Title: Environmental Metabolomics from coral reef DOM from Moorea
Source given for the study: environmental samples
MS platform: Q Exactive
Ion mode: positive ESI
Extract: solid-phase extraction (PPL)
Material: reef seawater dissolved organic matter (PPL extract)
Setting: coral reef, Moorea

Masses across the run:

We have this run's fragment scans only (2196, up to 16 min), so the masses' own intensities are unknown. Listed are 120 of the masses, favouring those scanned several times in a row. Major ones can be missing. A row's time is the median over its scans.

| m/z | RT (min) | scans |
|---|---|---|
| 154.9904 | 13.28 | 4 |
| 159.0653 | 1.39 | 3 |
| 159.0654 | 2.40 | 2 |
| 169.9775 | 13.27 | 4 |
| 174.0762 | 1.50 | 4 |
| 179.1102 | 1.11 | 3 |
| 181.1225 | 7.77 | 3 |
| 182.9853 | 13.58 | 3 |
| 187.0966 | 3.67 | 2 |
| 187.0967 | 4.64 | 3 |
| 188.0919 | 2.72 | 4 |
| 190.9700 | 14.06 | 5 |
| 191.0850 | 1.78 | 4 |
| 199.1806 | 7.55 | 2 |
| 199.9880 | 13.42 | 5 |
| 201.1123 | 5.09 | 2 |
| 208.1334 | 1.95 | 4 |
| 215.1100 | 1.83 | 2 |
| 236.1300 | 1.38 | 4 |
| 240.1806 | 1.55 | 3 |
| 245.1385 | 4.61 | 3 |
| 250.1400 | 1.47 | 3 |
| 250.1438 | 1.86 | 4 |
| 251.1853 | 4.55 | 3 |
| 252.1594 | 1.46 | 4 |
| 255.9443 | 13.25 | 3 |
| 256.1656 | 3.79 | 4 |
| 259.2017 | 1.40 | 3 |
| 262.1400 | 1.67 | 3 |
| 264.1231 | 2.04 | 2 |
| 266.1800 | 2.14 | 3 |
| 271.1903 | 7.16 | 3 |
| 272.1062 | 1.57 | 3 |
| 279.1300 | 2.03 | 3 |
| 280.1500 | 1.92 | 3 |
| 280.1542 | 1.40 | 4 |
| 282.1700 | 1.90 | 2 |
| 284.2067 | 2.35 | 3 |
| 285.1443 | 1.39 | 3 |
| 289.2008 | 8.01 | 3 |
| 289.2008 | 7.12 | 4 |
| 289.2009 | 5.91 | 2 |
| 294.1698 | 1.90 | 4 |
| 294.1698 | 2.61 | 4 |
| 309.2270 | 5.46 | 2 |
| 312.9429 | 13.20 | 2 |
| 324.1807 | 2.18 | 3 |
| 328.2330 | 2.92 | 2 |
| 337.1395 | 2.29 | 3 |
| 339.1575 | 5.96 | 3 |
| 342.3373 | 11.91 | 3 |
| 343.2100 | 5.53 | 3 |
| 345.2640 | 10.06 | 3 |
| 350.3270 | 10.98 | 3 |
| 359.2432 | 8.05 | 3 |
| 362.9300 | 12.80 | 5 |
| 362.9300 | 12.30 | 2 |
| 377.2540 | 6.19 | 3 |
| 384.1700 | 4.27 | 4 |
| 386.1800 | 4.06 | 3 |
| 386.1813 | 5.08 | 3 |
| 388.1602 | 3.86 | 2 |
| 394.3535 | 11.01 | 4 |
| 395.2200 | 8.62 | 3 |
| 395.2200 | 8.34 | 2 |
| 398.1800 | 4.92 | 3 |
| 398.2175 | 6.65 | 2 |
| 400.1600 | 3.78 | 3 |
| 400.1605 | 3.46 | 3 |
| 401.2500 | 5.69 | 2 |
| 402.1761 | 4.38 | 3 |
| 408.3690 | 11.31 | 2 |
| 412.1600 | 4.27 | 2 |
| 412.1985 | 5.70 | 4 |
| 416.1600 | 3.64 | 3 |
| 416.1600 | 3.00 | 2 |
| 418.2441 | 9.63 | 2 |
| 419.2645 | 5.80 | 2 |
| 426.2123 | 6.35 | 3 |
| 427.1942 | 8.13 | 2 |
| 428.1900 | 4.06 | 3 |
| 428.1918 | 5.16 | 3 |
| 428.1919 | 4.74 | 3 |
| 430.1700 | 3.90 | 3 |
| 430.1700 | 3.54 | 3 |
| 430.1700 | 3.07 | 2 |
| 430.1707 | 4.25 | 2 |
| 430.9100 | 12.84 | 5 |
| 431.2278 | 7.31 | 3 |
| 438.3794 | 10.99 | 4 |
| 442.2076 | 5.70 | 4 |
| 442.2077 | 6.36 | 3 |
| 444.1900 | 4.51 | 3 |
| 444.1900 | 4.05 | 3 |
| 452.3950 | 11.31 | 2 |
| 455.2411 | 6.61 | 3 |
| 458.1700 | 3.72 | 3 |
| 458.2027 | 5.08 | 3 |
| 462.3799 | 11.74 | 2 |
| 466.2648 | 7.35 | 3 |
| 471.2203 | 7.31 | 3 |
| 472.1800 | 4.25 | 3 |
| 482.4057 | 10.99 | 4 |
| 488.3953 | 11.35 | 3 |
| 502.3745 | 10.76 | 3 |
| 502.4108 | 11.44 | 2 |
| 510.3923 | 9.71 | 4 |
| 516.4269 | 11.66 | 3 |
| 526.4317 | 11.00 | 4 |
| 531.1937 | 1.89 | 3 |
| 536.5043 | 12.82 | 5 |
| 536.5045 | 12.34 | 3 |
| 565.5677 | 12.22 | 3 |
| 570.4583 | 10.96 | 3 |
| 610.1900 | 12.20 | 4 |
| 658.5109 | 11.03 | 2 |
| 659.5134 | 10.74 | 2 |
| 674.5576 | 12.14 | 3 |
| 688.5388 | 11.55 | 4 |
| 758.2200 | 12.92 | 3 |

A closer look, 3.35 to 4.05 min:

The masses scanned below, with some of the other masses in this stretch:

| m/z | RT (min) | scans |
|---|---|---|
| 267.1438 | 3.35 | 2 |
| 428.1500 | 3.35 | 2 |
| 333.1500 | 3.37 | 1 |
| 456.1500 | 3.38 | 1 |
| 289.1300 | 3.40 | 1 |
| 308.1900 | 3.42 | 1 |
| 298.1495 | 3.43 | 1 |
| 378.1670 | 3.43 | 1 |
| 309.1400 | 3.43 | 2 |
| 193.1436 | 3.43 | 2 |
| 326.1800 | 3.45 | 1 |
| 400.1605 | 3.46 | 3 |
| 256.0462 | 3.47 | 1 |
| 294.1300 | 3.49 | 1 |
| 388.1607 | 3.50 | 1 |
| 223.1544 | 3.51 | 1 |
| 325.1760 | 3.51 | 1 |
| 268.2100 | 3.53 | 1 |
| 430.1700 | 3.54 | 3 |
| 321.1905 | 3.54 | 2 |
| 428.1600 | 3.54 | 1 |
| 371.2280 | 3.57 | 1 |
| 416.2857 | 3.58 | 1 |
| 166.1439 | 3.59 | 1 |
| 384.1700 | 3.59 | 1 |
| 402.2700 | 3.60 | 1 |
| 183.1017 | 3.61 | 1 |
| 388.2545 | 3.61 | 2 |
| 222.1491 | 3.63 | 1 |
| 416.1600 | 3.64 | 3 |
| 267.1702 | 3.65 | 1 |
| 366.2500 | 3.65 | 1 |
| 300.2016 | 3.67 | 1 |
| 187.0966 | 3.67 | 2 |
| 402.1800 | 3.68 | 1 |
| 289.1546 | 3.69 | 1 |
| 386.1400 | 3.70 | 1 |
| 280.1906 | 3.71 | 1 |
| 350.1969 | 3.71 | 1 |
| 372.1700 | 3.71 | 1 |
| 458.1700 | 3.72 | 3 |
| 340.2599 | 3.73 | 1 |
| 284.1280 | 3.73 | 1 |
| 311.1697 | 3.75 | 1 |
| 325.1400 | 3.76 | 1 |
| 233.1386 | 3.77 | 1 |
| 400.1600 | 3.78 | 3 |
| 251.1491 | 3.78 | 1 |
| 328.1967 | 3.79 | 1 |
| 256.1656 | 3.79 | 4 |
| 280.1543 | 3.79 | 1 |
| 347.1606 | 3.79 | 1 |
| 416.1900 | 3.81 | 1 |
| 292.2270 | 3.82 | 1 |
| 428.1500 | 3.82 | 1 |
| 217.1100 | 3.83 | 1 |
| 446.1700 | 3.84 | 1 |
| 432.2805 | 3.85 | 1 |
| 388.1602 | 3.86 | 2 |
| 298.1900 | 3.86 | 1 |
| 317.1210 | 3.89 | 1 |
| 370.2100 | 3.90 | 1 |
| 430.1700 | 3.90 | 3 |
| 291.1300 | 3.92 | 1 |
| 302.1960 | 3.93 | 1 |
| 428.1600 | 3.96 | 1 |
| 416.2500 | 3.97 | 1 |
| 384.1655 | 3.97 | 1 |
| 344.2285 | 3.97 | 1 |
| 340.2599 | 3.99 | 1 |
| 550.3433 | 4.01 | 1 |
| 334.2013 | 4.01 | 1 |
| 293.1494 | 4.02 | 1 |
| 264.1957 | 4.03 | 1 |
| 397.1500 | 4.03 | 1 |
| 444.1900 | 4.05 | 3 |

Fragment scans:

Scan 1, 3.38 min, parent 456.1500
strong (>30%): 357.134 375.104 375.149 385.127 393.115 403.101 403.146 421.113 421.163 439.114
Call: Ion formula probably C20H26NO11+.

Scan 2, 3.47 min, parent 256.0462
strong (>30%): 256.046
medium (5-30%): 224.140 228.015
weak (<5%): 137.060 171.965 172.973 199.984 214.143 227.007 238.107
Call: Losses from the precursor: C2H4 to 228.015, C4H8 to 199.984.

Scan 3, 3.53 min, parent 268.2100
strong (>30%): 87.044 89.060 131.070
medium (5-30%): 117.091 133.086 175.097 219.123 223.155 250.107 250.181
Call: Unknown.

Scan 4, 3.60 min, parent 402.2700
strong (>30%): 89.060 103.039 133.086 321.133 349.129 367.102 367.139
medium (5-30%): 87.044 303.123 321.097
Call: Ion formula probably C17H40NO9+. A better scan would help confirm this.

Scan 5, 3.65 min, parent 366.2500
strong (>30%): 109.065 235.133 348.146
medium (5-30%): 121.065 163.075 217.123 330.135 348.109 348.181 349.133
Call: By mass alone: 121.065 C8H9O+, 109.065 C7H9O+.

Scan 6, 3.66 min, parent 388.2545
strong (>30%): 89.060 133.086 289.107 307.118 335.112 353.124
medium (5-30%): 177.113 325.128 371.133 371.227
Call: Losses from the precursor: NH3 to 371.227. By mass alone: 133.086 C6H13O3+, 89.060 C4H9O2+.

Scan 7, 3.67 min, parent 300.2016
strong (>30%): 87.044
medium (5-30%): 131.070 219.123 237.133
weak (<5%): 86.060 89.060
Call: Tentatively Hexaethylene glycol, OCCOCCOCCOCCOCCOCCO (C12H26O7, [M+NH4]+).
Assigned peaks:
237.133 = C10H21O6+
219.123 = C10H19O5+
131.070 = C6H11O3+
87.044 = C4H7O2+
Possible structures for C12H26O7 [M+NH4]+ (probability):
Hexaethylene glycol, OCCOCCOCCOCCOCCOCCO (0.61)
not listed (0.39)

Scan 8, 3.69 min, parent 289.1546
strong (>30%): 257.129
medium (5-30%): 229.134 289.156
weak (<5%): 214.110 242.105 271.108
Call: Tentatively COC(=O)c1ccc(C)cc1C1=NC(C)(C(C)C)C(=O)N1 (C16H20N2O3, [M+H]+).
Assigned peaks:
289.156 = C16H21N2O3+ precursor
257.129 = C15H17N2O2+ (CH4O lost)
229.134 = C14H17N2O+ (C2H4O2 lost)
Possible structures for C16H20N2O3 [M+H]+ (probability):
COC(=O)c1ccc(C)cc1C1=NC(C)(C(C)C)C(=O)N1 (0.62)
Imazamethabenz methyl (meta), COC(=O)c1cc(C)ccc1C1=NC(C)(C(C)C)C(=O)N1 (0.16)
Rollipyrrole, C=CC1=C(C)C(=O)NC1(C=C1NC(=O)C(CC)=C1C)OC (0.06)
CCC1=C(C)C(=O)NC1=Cc1[nH]c(C)c(C(=O)OC)c1C (0.04)
not listed (0.12)

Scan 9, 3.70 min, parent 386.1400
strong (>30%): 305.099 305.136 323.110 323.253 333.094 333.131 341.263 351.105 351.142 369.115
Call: Reads as metal adduct ion.

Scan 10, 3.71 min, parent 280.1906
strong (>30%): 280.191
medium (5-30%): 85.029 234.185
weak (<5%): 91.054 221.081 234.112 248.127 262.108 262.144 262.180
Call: Ion formula probably C16H26NO3+.
Assigned peaks:
280.191 = C16H26NO3+ precursor
262.180 = C16H24NO2+ (H2O lost)
234.185 = C15H24NO+ (CH2O2 lost)
91.054 = C7H7+ (C9H19NO3 lost)
85.029 = C4H5O2+ (C12H21NO lost)

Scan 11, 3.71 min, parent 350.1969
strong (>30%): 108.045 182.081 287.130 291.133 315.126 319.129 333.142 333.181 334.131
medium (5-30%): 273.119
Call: Ion formula probably C19H28NO5+. A better scan would help confirm this.
Assigned peaks:
182.081 = C9H12NO3+ (C10H16O2 lost)
108.045 = C6H6NO+

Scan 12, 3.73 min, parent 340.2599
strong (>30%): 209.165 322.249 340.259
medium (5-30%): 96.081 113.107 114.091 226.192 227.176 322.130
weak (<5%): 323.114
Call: Tentatively O=C1CCCCCNC(=O)CCCCCNC(=O)CCCCCN1 (C18H33N3O3, [M+H]+). Likely class: Lactams.
Assigned peaks:
340.259 = C18H34N3O3+ precursor
322.249 = C18H32N3O2+ (H2O lost)
227.176 = C12H23N2O2+ (C6H11NO lost)
226.192 = C12H24N3O+ (C6H10O2 lost)
209.165 = C12H21N2O+ (C6H13NO2 lost)
114.091 = C6H12NO+
113.107 = C6H13N2+
96.081 = C6H10N+
Possible structures (probability):
O=C1CCCCCNC(=O)CCCCCNC(=O)CCCCCN1 as [M+H]+ (0.69)
6-[6-(6-aminohexanoylamino)hexanoylamino]hexanoic acid, NCCCCCC(=O)NCCCCCC(=O)NCCCCCC(=O)O as [M+H-H2O]+ (0.03)
not listed (0.28)

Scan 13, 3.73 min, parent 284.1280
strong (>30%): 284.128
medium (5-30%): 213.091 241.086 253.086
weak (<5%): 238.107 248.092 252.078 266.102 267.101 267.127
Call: Ion formula probably C17H18NO3+.
Assigned peaks:
284.128 = C17H18NO3+ precursor
253.086 = C16H13O3+ (CH5N lost)
252.078 = C16H12O3+•
241.086 = C15H13O3+ (C2H5N lost)
213.091 = C14H13O2+ (C3H5NO lost)

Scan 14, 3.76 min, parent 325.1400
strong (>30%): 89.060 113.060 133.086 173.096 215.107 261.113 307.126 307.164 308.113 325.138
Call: The ion is C15H21N2O6+.
Assigned peaks:
325.138 = C15H21N2O6+ precursor
308.113 = C15H18NO6+ (NH3 lost)
215.107 = C14H15O2+ (CH6N2O4 lost)
173.096 = C12H13O+ (C3H8N2O5 lost)
133.086 = C6H13O3+ (C9H8N2O3 lost)
113.060 = C6H9O2+
89.060 = C4H9O2+

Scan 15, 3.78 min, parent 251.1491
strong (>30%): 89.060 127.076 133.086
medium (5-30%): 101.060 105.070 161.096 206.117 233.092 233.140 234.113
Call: Tentative formulas, best first: C11H23O6+, score 0.95. Top candidate: [M+H]+ of C11H22O6. Assuming C11H23O6+: peaks explained: 161.096 C11H13O+, 133.086 C6H13O3+, 127.076 C7H11O2+, 105.070 C8H9+, 101.060 C5H9O2+, 89.060 C4H9O2+.

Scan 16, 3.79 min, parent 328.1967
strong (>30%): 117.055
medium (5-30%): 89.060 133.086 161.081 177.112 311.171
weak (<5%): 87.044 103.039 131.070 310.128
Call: [M+NH4]+ of C13H26O8; a weak lead is COC(=O)COCCOCCOCCOCCOCCO or something close to it.
Assigned peaks:
311.171 = C13H27O8+ (NH3 lost)
177.112 = C8H17O4+ (C5H13NO4 lost)
161.081 = C7H13O4+
133.086 = C6H13O3+ (C7H17NO5 lost)
117.055 = C5H9O3+
89.060 = C4H9O2+
87.044 = C4H7O2+
Possible structures for C13H26O8 [M+NH4]+ (probability):
COC(=O)COCCOCCOCCOCCOCCO (0.24)
not listed (0.76)

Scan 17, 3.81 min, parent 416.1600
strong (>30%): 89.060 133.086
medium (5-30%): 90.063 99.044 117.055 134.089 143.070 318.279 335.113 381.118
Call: By mass alone: 143.070 C7H11O3+, 133.086 C6H13O3+, 117.055 C5H9O3+, 99.044 C5H7O2+, 89.060 C4H9O2+.

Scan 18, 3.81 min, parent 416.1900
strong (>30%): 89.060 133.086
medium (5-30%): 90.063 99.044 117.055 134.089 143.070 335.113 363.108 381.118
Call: By mass alone: 143.070 C7H11O3+, 133.086 C6H13O3+, 117.055 C5H9O3+, 99.044 C5H7O2+, 89.060 C4H9O2+.

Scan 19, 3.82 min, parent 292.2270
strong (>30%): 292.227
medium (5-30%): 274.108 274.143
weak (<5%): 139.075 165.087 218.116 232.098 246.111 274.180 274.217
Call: Ion formula probably C18H30NO2+. A better scan would help confirm this.

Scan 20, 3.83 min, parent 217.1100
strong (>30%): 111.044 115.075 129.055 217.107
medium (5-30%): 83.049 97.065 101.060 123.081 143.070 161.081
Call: C10H17O5+; most likely C10H16O5 as [M+H]+. No structure assigned.
Assigned peaks:
217.107 = C10H17O5+ precursor
161.081 = C7H13O4+ (C3H4O lost)
143.070 = C7H11O3+ (C3H6O2 lost)
129.055 = C6H9O3+ (C4H8O2 lost)
123.081 = C8H11O+ (C2H6O4 lost)
115.075 = C6H11O2+ (C4H6O3 lost)
111.044 = C6H7O2+ (C4H10O3 lost)
101.060 = C5H9O2+ (C5H8O3 lost)
97.065 = C6H9O+ (C4H8O4 lost)
83.049 = C5H7O+ (C5H10O4 lost)

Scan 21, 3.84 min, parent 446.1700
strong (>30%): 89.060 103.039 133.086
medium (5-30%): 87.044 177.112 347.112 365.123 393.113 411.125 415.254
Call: By mass alone: 133.086 C6H13O3+, 103.039 C4H7O3+, 89.060 C4H9O2+, 87.044 C4H7O2+.

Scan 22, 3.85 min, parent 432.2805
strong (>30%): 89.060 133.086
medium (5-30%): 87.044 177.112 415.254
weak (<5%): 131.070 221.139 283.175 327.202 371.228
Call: Likely Nonaethylene glycol, OCCOCCOCCOCCOCCOCCOCCOCCOCCO (C18H38O10, [M+NH4]+). Likely class: Organooxygen compounds.
Assigned peaks:
415.254 = C18H39O10+ (NH3 lost)
177.112 = C8H17O4+ (*CCOCCOCCOCCO)
133.086 = C6H13O3+ (*CCOCCOCCO)
89.060 = C4H9O2+ (*CCOCCO)
87.044 = C4H7O2+
Possible structures for C18H38O10 [M+NH4]+ (probability):
Nonaethylene glycol, OCCOCCOCCOCCOCCOCCOCCOCCOCCO (0.88)
not listed (0.12)

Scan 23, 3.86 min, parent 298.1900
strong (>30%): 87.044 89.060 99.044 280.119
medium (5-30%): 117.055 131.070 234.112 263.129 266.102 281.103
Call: By mass alone: 89.060 C4H9O2+, 87.044 C4H7O2+.

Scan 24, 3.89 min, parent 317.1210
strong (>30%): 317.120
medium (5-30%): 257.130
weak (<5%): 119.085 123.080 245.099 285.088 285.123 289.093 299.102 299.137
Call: Ion formula probably C12H22NaO8+. Another ion of the same compound would help confirm this.
Assigned peaks:
317.120 = C12H22NaO8+ precursor
245.099 = C9H18NaO6+ (C3H4O2 lost)
123.080 = C8H11O+
119.085 = C9H11+

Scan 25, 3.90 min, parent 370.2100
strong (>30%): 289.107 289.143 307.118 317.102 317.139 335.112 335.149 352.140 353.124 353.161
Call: No annotation.

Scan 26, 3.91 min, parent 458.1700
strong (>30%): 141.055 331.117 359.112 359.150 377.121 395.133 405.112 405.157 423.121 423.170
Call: By mass alone: 141.055 C7H9O3+.

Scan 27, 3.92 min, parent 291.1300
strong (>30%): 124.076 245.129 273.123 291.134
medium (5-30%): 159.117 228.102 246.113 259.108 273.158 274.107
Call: By mass alone: 124.076 C7H10NO+.

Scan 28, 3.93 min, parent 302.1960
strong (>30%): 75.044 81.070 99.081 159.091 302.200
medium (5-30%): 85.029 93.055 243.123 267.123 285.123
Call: Tentative formulas, best first: C15H28NO5+, score 0.27. Losses from the precursor: C3H9N to 243.123. By mass alone: 159.091 C10H11N2+, 99.081 C6H11O+, 93.055 C3H9O3+, 85.029 C4H5O2+, 81.070 C6H9+, 75.044 C3H7O2+.

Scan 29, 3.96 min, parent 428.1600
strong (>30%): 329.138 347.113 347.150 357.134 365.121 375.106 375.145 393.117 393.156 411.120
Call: Reads as metal adduct ion.

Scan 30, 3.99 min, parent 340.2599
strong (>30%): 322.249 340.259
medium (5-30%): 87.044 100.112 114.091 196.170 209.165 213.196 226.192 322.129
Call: C18H34N3O3+; most likely C18H33N3O3 as [M+H]+. No structure assigned.
Assigned peaks:
340.259 = C18H34N3O3+ precursor
322.249 = C18H32N3O2+ (H2O lost)
226.192 = C12H24N3O+ (C6H10O2 lost)
213.196 = C12H25N2O+ (C6H9NO2 lost)
209.165 = C12H21N2O+ (C6H13NO2 lost)
196.170 = C12H22NO+ (C6H12N2O2 lost)
114.091 = C6H12NO+
100.112 = C6H14N+
87.044 = C4H7O2+
Possible structures for C18H33N3O3 [M+H]+ (probability):
O=C1CCCCCNC(=O)CCCCC(=O)NCCCCCCN1 (in silico) (0.17)
O=C1CCCCCNC(=O)CCCCCNC(=O)CCCCCN1 (0.12)
not listed (0.71)

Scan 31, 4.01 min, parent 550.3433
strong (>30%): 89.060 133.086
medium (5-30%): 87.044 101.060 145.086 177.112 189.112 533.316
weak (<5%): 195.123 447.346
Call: [M+NH4]+ of C23H48O13; a weak lead is OCCOCCOCCOCC(COCCOCCO)(COCCOCCO)COCCOCCO or something close to it.
Assigned peaks:
533.316 = C23H49O13+ (NH3 lost)
195.123 = C8H19O5+
189.112 = C9H17O4+
177.112 = C8H17O4+
145.086 = C7H13O3+
133.086 = C6H13O3+
101.060 = C5H9O2+
89.060 = C4H9O2+
87.044 = C4H7O2+

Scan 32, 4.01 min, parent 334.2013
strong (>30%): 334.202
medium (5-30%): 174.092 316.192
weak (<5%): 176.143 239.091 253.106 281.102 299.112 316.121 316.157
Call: C19H28NO4+; most likely C19H27NO4 as [M+H]+. No structure assigned.
Assigned peaks:
334.202 = C19H28NO4+ precursor
316.192 = C19H26NO3+ (H2O lost)
176.143 = C12H18N+ (C7H10O4 lost)
174.092 = C11H12NO+ (C8H16O3 lost)

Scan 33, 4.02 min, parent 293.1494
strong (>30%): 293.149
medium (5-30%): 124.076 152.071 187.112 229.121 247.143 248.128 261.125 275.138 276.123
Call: C15H21N2O4+; most likely C15H20N2O4 as [M+H]+. No structure assigned.
Assigned peaks:
293.149 = C15H21N2O4+ precursor
276.123 = C15H18NO4+ (NH3 lost)
261.125 = C14H17N2O3+ (CH4O lost)
248.128 = C14H18NO3+ (CH3NO lost)
247.143 = C14H19N2O2+ (CH2O2 lost)
187.112 = C13H15O+ (C2H6N2O3 lost)
152.071 = C8H10NO2+ (C7H11NO2 lost)
124.076 = C7H10NO+ (C8H11NO3 lost)

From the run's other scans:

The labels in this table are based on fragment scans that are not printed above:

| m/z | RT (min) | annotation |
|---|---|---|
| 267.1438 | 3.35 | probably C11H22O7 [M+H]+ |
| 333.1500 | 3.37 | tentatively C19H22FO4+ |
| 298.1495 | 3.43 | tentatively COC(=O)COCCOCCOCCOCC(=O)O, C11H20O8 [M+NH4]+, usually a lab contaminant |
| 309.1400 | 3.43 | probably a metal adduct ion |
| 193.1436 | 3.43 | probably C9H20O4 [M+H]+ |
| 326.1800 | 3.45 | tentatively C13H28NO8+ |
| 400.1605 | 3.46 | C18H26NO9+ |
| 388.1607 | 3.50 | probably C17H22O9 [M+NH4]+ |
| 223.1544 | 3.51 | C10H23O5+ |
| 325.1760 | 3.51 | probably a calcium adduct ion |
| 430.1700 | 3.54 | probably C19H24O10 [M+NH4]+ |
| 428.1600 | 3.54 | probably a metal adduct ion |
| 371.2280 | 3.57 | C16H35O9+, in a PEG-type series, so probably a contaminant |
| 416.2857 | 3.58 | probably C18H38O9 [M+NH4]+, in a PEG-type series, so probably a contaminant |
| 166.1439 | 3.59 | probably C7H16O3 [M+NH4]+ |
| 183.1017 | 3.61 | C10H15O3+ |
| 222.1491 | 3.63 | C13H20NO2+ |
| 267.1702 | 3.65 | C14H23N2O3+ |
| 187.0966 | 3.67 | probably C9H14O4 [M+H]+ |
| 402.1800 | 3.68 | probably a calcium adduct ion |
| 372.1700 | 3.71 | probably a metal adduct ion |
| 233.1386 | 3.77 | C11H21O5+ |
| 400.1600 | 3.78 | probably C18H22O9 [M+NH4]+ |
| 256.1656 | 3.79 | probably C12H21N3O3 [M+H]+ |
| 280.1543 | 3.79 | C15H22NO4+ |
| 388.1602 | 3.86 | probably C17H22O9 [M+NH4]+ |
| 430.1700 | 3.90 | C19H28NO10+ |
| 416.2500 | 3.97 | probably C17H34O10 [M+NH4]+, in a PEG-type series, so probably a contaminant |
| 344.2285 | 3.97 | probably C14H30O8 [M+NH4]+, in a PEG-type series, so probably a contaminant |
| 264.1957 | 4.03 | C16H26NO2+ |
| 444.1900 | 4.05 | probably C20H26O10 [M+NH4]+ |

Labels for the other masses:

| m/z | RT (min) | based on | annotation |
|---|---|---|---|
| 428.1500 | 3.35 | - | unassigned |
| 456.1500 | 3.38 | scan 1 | tentatively C20H26NO11+ |
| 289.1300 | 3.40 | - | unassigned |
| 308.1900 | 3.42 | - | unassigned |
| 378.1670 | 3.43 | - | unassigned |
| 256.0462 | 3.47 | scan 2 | unassigned |
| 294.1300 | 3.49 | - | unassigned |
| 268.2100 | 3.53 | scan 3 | unassigned |
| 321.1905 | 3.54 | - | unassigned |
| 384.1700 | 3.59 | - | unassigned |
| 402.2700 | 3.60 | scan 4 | tentatively C17H40NO9+ |
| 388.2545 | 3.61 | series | probably a PEG-type polymer or detergent, in a series with steps of C2H4O |
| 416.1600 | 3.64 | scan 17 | unassigned |
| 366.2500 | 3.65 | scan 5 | unassigned |
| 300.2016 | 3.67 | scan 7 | tentatively Hexaethylene glycol, C12H26O7 [M+NH4]+, usually a lab contaminant |
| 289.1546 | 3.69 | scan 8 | tentatively COC(=O)c1ccc(C)cc1C1=NC(C)(C(C)C)C(=O)N1, C16H20N2O3 [M+H]+ |
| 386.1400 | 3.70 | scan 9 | probably a metal adduct ion |
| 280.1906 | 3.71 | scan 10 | tentatively C16H26NO3+ |
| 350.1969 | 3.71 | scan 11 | tentatively C19H28NO5+ |
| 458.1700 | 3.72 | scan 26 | unassigned |
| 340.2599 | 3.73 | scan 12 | tentatively O=C1CCCCCNC(=O)CCCCCNC(=O)CCCCCN1, C18H33N3O3 [M+H]+, usually a lab contaminant |
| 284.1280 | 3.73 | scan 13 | tentatively C17H18NO3+ |
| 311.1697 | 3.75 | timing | probably [M+H]+ of the molecule that gives 328.1967 (tentatively COC(=O)COCCOCCOCCOCCOCCO or an isomer), usually a lab contaminant |
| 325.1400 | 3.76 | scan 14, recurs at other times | C15H21N2O6+ (perhaps background, or a peak's tail) |
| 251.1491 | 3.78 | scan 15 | unassigned |
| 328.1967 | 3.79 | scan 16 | tentatively COC(=O)COCCOCCOCCOCCOCCO or an isomer, C13H26O8 [M+NH4]+, usually a lab contaminant |
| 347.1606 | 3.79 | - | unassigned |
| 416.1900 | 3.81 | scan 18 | unassigned |
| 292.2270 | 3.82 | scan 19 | tentatively C18H30NO2+ |
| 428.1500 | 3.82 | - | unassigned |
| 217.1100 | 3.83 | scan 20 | probably C10H16O5 [M+H]+ |
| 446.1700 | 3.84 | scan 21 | unassigned |
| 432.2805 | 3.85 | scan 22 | likely Nonaethylene glycol, C18H38O10 [M+NH4]+, usually a lab contaminant |
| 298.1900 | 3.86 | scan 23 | unassigned |
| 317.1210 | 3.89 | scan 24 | tentatively C12H22NaO8+ |
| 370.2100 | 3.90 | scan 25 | unassigned |
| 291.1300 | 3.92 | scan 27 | unassigned |
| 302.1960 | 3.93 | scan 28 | unassigned |
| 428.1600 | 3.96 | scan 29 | probably a metal adduct ion |
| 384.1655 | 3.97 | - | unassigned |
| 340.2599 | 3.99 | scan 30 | probably C18H33N3O3 [M+H]+ |
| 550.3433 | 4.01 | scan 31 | tentatively OCCOCCOCCOCC(COCCOCCO)(COCCOCCO)COCCOCCO or an isomer, C23H48O13 [M+NH4]+, usually a lab contaminant |
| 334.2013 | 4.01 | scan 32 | probably C19H27NO4 [M+H]+ |
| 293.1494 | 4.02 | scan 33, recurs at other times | probably C15H20N2O4 [M+H]+ (perhaps background, or a peak's tail) |
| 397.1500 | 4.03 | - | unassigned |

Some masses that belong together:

- At 3.79 min, 2 masses probably come from one molecule, tentatively COC(=O)COCCOCCOCCOCCOCCO or an isomer (C13H26O8), usually a lab contaminant: 328.1967 [M+NH4]+ and 311.1697 [M+H]+.